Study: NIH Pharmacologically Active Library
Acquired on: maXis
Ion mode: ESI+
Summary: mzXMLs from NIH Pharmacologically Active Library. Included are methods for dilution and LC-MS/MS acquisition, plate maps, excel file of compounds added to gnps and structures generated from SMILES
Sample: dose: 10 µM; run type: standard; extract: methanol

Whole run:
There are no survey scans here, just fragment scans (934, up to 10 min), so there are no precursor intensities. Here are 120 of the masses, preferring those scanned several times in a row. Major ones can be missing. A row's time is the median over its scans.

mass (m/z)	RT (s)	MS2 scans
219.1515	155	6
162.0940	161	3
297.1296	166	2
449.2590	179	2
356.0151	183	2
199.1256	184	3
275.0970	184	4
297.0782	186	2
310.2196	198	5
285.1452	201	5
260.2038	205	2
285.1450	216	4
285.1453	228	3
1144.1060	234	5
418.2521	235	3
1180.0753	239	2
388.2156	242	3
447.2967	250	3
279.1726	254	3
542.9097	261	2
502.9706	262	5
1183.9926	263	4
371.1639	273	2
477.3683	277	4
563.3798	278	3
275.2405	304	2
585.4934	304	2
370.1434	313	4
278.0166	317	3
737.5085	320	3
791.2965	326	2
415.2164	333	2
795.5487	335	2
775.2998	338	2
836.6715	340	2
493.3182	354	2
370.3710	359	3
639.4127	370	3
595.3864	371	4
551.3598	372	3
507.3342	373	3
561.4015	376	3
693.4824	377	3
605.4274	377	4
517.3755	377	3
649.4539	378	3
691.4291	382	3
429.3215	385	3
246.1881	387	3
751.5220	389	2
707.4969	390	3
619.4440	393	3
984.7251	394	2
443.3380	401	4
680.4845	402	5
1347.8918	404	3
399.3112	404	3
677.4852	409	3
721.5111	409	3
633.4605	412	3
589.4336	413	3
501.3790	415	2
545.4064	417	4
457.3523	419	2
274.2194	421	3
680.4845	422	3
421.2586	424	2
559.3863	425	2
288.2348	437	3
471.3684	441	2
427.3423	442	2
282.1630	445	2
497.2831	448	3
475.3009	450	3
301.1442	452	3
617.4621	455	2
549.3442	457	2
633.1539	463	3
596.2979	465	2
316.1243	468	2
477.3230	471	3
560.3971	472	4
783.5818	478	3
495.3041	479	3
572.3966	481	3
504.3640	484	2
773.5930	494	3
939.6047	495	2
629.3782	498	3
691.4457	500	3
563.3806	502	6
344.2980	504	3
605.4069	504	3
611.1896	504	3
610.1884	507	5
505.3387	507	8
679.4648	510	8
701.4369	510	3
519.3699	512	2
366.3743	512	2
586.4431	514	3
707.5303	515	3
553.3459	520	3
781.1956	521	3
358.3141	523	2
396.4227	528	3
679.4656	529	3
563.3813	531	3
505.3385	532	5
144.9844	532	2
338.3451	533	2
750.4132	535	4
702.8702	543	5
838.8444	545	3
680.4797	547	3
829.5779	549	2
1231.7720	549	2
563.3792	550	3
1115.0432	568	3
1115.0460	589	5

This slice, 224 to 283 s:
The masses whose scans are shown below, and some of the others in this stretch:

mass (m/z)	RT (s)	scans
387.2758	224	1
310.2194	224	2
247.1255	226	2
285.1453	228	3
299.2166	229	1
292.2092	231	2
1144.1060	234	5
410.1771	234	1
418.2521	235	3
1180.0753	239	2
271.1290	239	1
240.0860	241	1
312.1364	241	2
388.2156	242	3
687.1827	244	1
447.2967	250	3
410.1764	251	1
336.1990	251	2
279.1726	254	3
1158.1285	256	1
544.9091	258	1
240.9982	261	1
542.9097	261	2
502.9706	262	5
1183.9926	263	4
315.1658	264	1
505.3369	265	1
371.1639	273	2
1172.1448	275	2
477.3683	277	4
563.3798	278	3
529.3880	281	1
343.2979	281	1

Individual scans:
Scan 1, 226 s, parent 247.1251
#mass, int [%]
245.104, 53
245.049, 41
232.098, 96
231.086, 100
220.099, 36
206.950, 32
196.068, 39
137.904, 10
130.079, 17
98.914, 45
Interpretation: Ion C17H15N2+, likely [M+H]+ of C17H14N2; structure open.

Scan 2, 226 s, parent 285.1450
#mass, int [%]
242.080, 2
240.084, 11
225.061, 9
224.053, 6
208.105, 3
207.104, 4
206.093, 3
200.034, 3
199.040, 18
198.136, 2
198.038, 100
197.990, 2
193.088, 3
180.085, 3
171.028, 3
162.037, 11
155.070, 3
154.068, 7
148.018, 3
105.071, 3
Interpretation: [M+H]+ of C17H20N2S: Promethazine, CC(CN1c2ccccc2Sc2ccccc21)N(C)C. Class: Benzothiazines.
Peak formulas, by exact mass:
- 154.068 C8H12NS+
- 162.037 C9H8NS+
- 198.038 C12H8NS+ loss of C5H13N
- 240.084 C15H14NS+ loss of C2H7N
Structure candidates for C17H20N2S [M+H]+, most likely first:
- Promethazine, CC(CN1c2ccccc2Sc2ccccc21)N(C)C, p=0.91
- none of these, p=0.09

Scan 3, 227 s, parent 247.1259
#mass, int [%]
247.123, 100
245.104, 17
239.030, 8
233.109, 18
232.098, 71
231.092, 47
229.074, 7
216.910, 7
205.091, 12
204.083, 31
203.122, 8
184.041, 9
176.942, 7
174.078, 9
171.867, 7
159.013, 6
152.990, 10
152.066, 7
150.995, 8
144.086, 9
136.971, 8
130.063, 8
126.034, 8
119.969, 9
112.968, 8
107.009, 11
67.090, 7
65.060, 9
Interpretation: Composition C17H15N2+; not identified further. A better scan would help confirm this.

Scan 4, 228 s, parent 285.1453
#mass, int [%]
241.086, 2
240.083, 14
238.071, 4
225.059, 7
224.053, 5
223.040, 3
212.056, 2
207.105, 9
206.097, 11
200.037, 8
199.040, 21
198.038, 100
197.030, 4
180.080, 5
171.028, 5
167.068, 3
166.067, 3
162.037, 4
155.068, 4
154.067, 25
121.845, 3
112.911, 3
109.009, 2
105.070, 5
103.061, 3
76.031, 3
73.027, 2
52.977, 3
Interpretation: [M+H]+ of C17H20N2S: Promethazine, CC(CN1c2ccccc2Sc2ccccc21)N(C)C. Class: Benzothiazines.
Peak formulas, by exact mass:
- 105.070 C8H9+
- 154.067 C8H12NS+
- 171.028 C11H7S+
- 180.080 C13H10N+
- 198.038 C12H8NS+ loss of C5H13N
- 240.083 C15H14NS+ loss of C2H7N
Structure candidates for C17H20N2S [M+H]+, most likely first:
- Promethazine, CC(CN1c2ccccc2Sc2ccccc21)N(C)C, p=0.91
- none of these, p=0.09

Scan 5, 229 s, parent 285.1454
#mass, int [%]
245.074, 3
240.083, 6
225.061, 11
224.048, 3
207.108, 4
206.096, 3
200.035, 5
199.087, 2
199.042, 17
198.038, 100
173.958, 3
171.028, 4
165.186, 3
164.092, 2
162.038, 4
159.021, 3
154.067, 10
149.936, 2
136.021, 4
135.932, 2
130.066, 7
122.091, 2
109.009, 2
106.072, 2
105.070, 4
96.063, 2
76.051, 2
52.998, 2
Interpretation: [M+H]+ of C17H20N2S: Promethazine, CC(CN1c2ccccc2Sc2ccccc21)N(C)C. Class: Benzothiazines.
Peak formulas, by exact mass:
- 105.070 C8H9+
- 130.066 C9H8N+
- 136.021 C7H6NS+
- 154.067 C8H12NS+
- 171.028 C11H7S+
- 198.038 C12H8NS+ loss of C5H13N
- 240.083 C15H14NS+ loss of C2H7N
Structure candidates for C17H20N2S [M+H]+, most likely first:
- Promethazine, CC(CN1c2ccccc2Sc2ccccc21)N(C)C, p=0.91
- none of these, p=0.09

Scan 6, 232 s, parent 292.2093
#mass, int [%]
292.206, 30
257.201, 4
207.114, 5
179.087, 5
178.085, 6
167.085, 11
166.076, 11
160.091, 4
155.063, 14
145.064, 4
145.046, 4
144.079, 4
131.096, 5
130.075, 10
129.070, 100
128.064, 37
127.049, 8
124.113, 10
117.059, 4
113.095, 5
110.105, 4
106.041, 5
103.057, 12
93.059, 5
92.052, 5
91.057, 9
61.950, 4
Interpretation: [M+H-H2O]+ of C21H27NO; best candidate, uncertain: Diphenidol, OC(CCCN1CCCCC1)(c1ccccc1)c1ccccc1.
Peak formulas, by exact mass:
- 124.113 C8H14N+
- 129.070 C10H9+
- 167.085 C13H11+
- 207.114 C16H15+ loss of C5H11N
- 292.206 C21H26N+ (precursor)
Structure candidates for C21H27NO [M+H-H2O]+, most likely first:
- Diphenidol, OC(CCCN1CCCCC1)(c1ccccc1)c1ccccc1, p=0.62
- none of these, p=0.38

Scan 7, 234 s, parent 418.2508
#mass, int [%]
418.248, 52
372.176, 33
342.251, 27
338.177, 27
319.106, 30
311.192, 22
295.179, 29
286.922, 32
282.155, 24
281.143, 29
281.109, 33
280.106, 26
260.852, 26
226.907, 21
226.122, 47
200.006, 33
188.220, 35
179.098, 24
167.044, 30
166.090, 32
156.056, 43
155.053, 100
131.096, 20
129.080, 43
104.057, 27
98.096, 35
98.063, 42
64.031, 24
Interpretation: Best ion formula, uncertain: C26H32N3O2+. Some main peaks are unassigned, so the spectrum may be mixed.

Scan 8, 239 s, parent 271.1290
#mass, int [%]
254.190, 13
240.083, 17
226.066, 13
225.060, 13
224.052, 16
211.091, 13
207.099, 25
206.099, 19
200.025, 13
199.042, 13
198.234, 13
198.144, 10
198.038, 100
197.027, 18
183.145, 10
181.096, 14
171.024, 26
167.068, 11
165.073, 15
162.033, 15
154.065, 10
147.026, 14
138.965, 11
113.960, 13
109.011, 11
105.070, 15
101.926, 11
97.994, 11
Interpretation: Best ion formula, uncertain: C16H19N2S+.
Peak formulas, by exact mass:
- 105.070 C8H9+
- 109.011 C6H5S+
- 147.026 C9H7S+
- 154.065 C11H8N+
- 165.073 C10H13S+
- 171.024 C11H7S+
- 198.038 C12H8NS+ loss of C4H11N
- 206.099 C12H16NS+ loss of C4H3N
- 226.066 C14H12NS+ loss of C2H7N
- 240.083 C15H14NS+ loss of CH5N
Structure candidates for C16H18N2S [M+H]+, most likely first:
- Fenethazine, CN(C)CCN1c2ccccc2Sc2ccccc21, p=0.23
- N-methyl-1-phenothiazin-10-ylpropan-2-amine, CNC(C)CN1c2ccccc2Sc2ccccc21, p=0.04
- none of these, p=0.73

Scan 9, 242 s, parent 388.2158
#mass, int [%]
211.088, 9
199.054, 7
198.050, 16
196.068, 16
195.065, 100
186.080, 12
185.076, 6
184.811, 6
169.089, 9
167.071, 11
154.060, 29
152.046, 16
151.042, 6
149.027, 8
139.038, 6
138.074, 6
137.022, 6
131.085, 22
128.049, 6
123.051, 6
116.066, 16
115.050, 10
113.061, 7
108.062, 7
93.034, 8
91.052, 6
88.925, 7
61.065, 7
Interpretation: Composition C22H30NO5+; not identified further.
Peak formulas, by exact mass:
- 61.065 C3H9O+
- 91.052 C7H7+
- 93.034 C6H5O+
- 113.061 C6H9O2+
- 128.049 C9H6N+
- 131.085 C10H11+
- 137.022 C7H5O3+
- 138.074 C4H12NO4+
- 139.038 C7H7O3+
- 167.071 C9H11O3+
- 195.065 C10H11O4+

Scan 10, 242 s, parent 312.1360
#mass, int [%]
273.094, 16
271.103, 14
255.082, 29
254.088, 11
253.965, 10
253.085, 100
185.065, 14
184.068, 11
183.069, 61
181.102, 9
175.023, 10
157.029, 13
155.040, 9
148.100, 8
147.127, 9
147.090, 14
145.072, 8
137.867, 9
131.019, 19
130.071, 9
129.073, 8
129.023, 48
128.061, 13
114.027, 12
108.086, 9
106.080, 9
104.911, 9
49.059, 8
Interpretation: [M+H]+ of C12H18ClN7O: 5-(N,N-Hexamethylene)amiloride, N=C(N)NC(=O)c1nc(Cl)c(N2CCCCCC2)nc1N. Class: Diazines.
Peak formulas, by exact mass:
- 147.090 C9H11N2+
- 183.069 C9H12ClN2+
- 253.085 C11H14ClN4O+ loss of CH5N3
- 271.103 C10H16ClN6O+ loss of C2H3N
Structure candidates for C12H18ClN7O [M+H]+, most likely first:
- 5-(N,N-Hexamethylene)amiloride, N=C(N)NC(=O)c1nc(Cl)c(N2CCCCCC2)nc1N, p=0.94
- none of these, p=0.06

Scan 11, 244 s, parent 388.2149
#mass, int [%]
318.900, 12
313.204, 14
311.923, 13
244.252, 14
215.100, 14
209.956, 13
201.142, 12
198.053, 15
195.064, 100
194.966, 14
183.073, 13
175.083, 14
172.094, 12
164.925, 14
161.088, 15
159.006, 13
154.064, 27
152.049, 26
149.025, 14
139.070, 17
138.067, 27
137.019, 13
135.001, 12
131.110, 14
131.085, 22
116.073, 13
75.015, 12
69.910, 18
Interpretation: [M+H]+ of C22H29NO5; best candidate, uncertain: Trimebutine, CCC(COC(=O)c1cc(OC)c(OC)c(OC)c1)(c1ccccc1)N(C)C.
Peak formulas, by exact mass:
- 131.085 C10H11+
- 152.049 C11H6N+
- 154.064 C11H8N+
- 195.064 C10H11O4+
- 198.053 C12H8NO2+
Structure candidates for C22H29NO5 [M+H]+, most likely first:
- Trimebutine, CCC(COC(=O)c1cc(OC)c(OC)c(OC)c1)(c1ccccc1)N(C)C, p=0.62
- N-(4-hexoxyphenyl)-3,4,5-trimethoxybenzamide, CCCCCCOc1ccc(NC(=O)c2cc(OC)c(OC)c(OC)c2)cc1, p=0.11
- N-(3-hexoxyphenyl)-3,4,5-trimethoxybenzamide, CCCCCCOc1cccc(NC(=O)c2cc(OC)c(OC)c(OC)c2)c1, p=0.04
- none of these, p=0.23

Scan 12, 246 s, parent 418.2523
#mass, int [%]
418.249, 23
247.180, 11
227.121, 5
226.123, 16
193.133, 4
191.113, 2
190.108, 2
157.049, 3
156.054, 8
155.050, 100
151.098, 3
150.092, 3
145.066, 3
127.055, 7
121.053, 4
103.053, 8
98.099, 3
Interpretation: [M+H]+ of C26H31N3O2; best candidate, uncertain: COc1ccccc1N1CCN(CCCCNC(=O)c2ccc3ccccc3c2)CC1. A better scan would help confirm this.
Peak formulas, by exact mass:
- 103.053 C8H7+
- 127.055 C10H7+
- 155.050 C11H7O+
- 226.123 C15H16NO+
- 247.180 C15H23N2O+
- 418.249 C26H32N3O2+ (precursor)
Structure candidates for C26H31N3O2 [M+H]+, most likely first:
- COc1ccccc1N1CCN(CCCCNC(=O)c2ccc3ccccc3c2)CC1, p=0.69
- none of these, p=0.31

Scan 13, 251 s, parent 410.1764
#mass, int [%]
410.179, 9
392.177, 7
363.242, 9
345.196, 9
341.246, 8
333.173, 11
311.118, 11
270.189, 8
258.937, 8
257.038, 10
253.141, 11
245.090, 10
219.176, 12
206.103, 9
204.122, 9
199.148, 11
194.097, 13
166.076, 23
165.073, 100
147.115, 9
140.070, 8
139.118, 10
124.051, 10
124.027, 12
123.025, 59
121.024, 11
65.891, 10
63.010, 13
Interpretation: [M+H]+ of C22H23F4NO2; best candidate, uncertain: Trifluperidol, O=C(CCCN1CCC(O)(c2cccc(C(F)(F)F)c2)CC1)c1ccc(F)cc1. Class: Organooxygen compounds.
Peak formulas, by exact mass:
- 121.024 C5H4F3+
- 140.070 C7H10NO2+
- 147.115 C11H15+
- 165.073 C7H11F2O2+
Structure candidates for C22H23F4NO2 [M+H]+, most likely first:
- Trifluperidol, O=C(CCCN1CCC(O)(c2cccc(C(F)(F)F)c2)CC1)c1ccc(F)cc1, p=0.62
- O=C(CCCN1CCC(O)(c2ccc(C(F)(F)F)cc2)CC1)c1ccc(F)cc1, p=0.05
- none of these, p=0.33

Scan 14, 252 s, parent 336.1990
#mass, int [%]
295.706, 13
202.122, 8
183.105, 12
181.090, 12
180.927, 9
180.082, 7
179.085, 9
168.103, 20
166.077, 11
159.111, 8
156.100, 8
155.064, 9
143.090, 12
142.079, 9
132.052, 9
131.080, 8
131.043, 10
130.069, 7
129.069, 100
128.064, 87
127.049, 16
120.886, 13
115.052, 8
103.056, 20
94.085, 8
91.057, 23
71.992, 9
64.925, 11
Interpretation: Likely O=C(O)C1CCCN(CCC=C(c2ccccc2)c2ccccc2)C1 (C22H25NO2, [M+H]+). Some main peaks are unassigned, so the spectrum may be mixed.

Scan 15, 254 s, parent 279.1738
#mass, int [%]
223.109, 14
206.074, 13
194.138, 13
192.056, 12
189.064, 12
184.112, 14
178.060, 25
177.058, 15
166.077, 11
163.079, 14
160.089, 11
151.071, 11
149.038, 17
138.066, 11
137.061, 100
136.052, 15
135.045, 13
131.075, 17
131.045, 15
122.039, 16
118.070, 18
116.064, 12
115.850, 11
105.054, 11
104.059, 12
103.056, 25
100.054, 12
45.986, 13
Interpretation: Best ion formula, uncertain: C15H23N2O3+. A better scan would help confirm this. Some main peaks are unassigned, so the spectrum may be mixed.

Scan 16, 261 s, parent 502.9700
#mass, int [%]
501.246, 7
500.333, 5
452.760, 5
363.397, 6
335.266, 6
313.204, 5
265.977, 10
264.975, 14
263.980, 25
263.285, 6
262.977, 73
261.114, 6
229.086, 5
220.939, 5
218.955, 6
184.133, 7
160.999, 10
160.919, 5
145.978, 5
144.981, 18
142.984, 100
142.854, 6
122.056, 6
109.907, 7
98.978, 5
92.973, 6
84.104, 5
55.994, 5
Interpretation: Likely inorganic or metal-containing ion.

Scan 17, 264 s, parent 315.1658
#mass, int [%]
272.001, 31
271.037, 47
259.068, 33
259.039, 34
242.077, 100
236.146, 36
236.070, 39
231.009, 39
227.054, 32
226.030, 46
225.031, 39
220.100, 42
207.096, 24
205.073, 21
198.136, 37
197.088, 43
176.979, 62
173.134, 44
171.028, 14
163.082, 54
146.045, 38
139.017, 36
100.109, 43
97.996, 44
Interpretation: Best ion formula, uncertain: C19H24ClN2+. A better scan would help confirm this. Some main peaks are unassigned, so the spectrum may be mixed.

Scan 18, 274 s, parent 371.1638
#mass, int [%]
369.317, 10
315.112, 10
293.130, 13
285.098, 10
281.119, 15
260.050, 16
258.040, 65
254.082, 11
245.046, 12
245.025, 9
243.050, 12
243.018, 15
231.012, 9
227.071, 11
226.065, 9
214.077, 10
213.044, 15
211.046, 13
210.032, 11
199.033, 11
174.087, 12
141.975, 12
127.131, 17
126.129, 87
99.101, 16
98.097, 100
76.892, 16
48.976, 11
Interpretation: Composition C21H27N2S2+; not identified further.
Peak formulas, by exact mass:
- 98.097 C6H12N+
- 126.129 C8H16N+
- 226.065 C14H12NS+
- 245.046 C14H13S2+
- 258.040 C14H12NS2+

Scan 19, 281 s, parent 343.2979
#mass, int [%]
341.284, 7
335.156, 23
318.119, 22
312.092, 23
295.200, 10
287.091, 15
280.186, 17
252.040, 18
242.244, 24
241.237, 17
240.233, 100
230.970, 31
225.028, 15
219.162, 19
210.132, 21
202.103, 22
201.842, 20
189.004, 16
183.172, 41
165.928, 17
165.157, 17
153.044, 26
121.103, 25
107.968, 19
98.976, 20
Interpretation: Best ion formula, uncertain: C19H39N2O3+. Some main peaks are unassigned, so the spectrum may be mixed.

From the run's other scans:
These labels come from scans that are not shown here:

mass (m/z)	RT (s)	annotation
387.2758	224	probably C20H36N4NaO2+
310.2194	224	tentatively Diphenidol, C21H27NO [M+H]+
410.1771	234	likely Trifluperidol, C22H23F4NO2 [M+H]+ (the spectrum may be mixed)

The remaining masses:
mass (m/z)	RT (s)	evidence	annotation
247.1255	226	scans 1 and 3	probably C17H14N2 [M+H]+
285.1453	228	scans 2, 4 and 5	Promethazine, C17H20N2S [M+H]+
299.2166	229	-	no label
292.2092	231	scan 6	tentatively Diphenidol, C21H27NO [M+H-H2O]+
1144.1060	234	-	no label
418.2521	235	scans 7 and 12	tentatively COc1ccccc1N1CCN(CCCCNC(=O)c2ccc3ccccc3c2)CC1, C26H31N3O2 [M+H]+
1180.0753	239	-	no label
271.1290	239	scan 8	tentatively C16H19N2S+
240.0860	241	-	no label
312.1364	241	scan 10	5-(N,N-Hexamethylene)amiloride, C12H18ClN7O [M+H]+
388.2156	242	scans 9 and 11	tentatively Trimebutine, C22H29NO5 [M+H]+
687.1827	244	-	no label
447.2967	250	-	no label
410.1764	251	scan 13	tentatively Trifluperidol, C22H23F4NO2 [M+H]+
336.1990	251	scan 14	likely O=C(O)C1CCCN(CCC=C(c2ccccc2)c2ccccc2)C1, C22H25NO2 [M+H]+ (the spectrum may be mixed)
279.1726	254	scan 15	tentatively C15H23N2O3+ (the spectrum may be mixed)
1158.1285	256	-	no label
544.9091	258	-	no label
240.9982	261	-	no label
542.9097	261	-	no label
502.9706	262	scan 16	probably an inorganic or metal-containing ion
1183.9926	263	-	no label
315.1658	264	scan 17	tentatively C19H24ClN2+ (the spectrum may be mixed)
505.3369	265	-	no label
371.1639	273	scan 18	C21H27N2S2+
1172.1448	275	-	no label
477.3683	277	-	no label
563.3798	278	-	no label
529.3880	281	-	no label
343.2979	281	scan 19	tentatively C19H39N2O3+ (the spectrum may be mixed)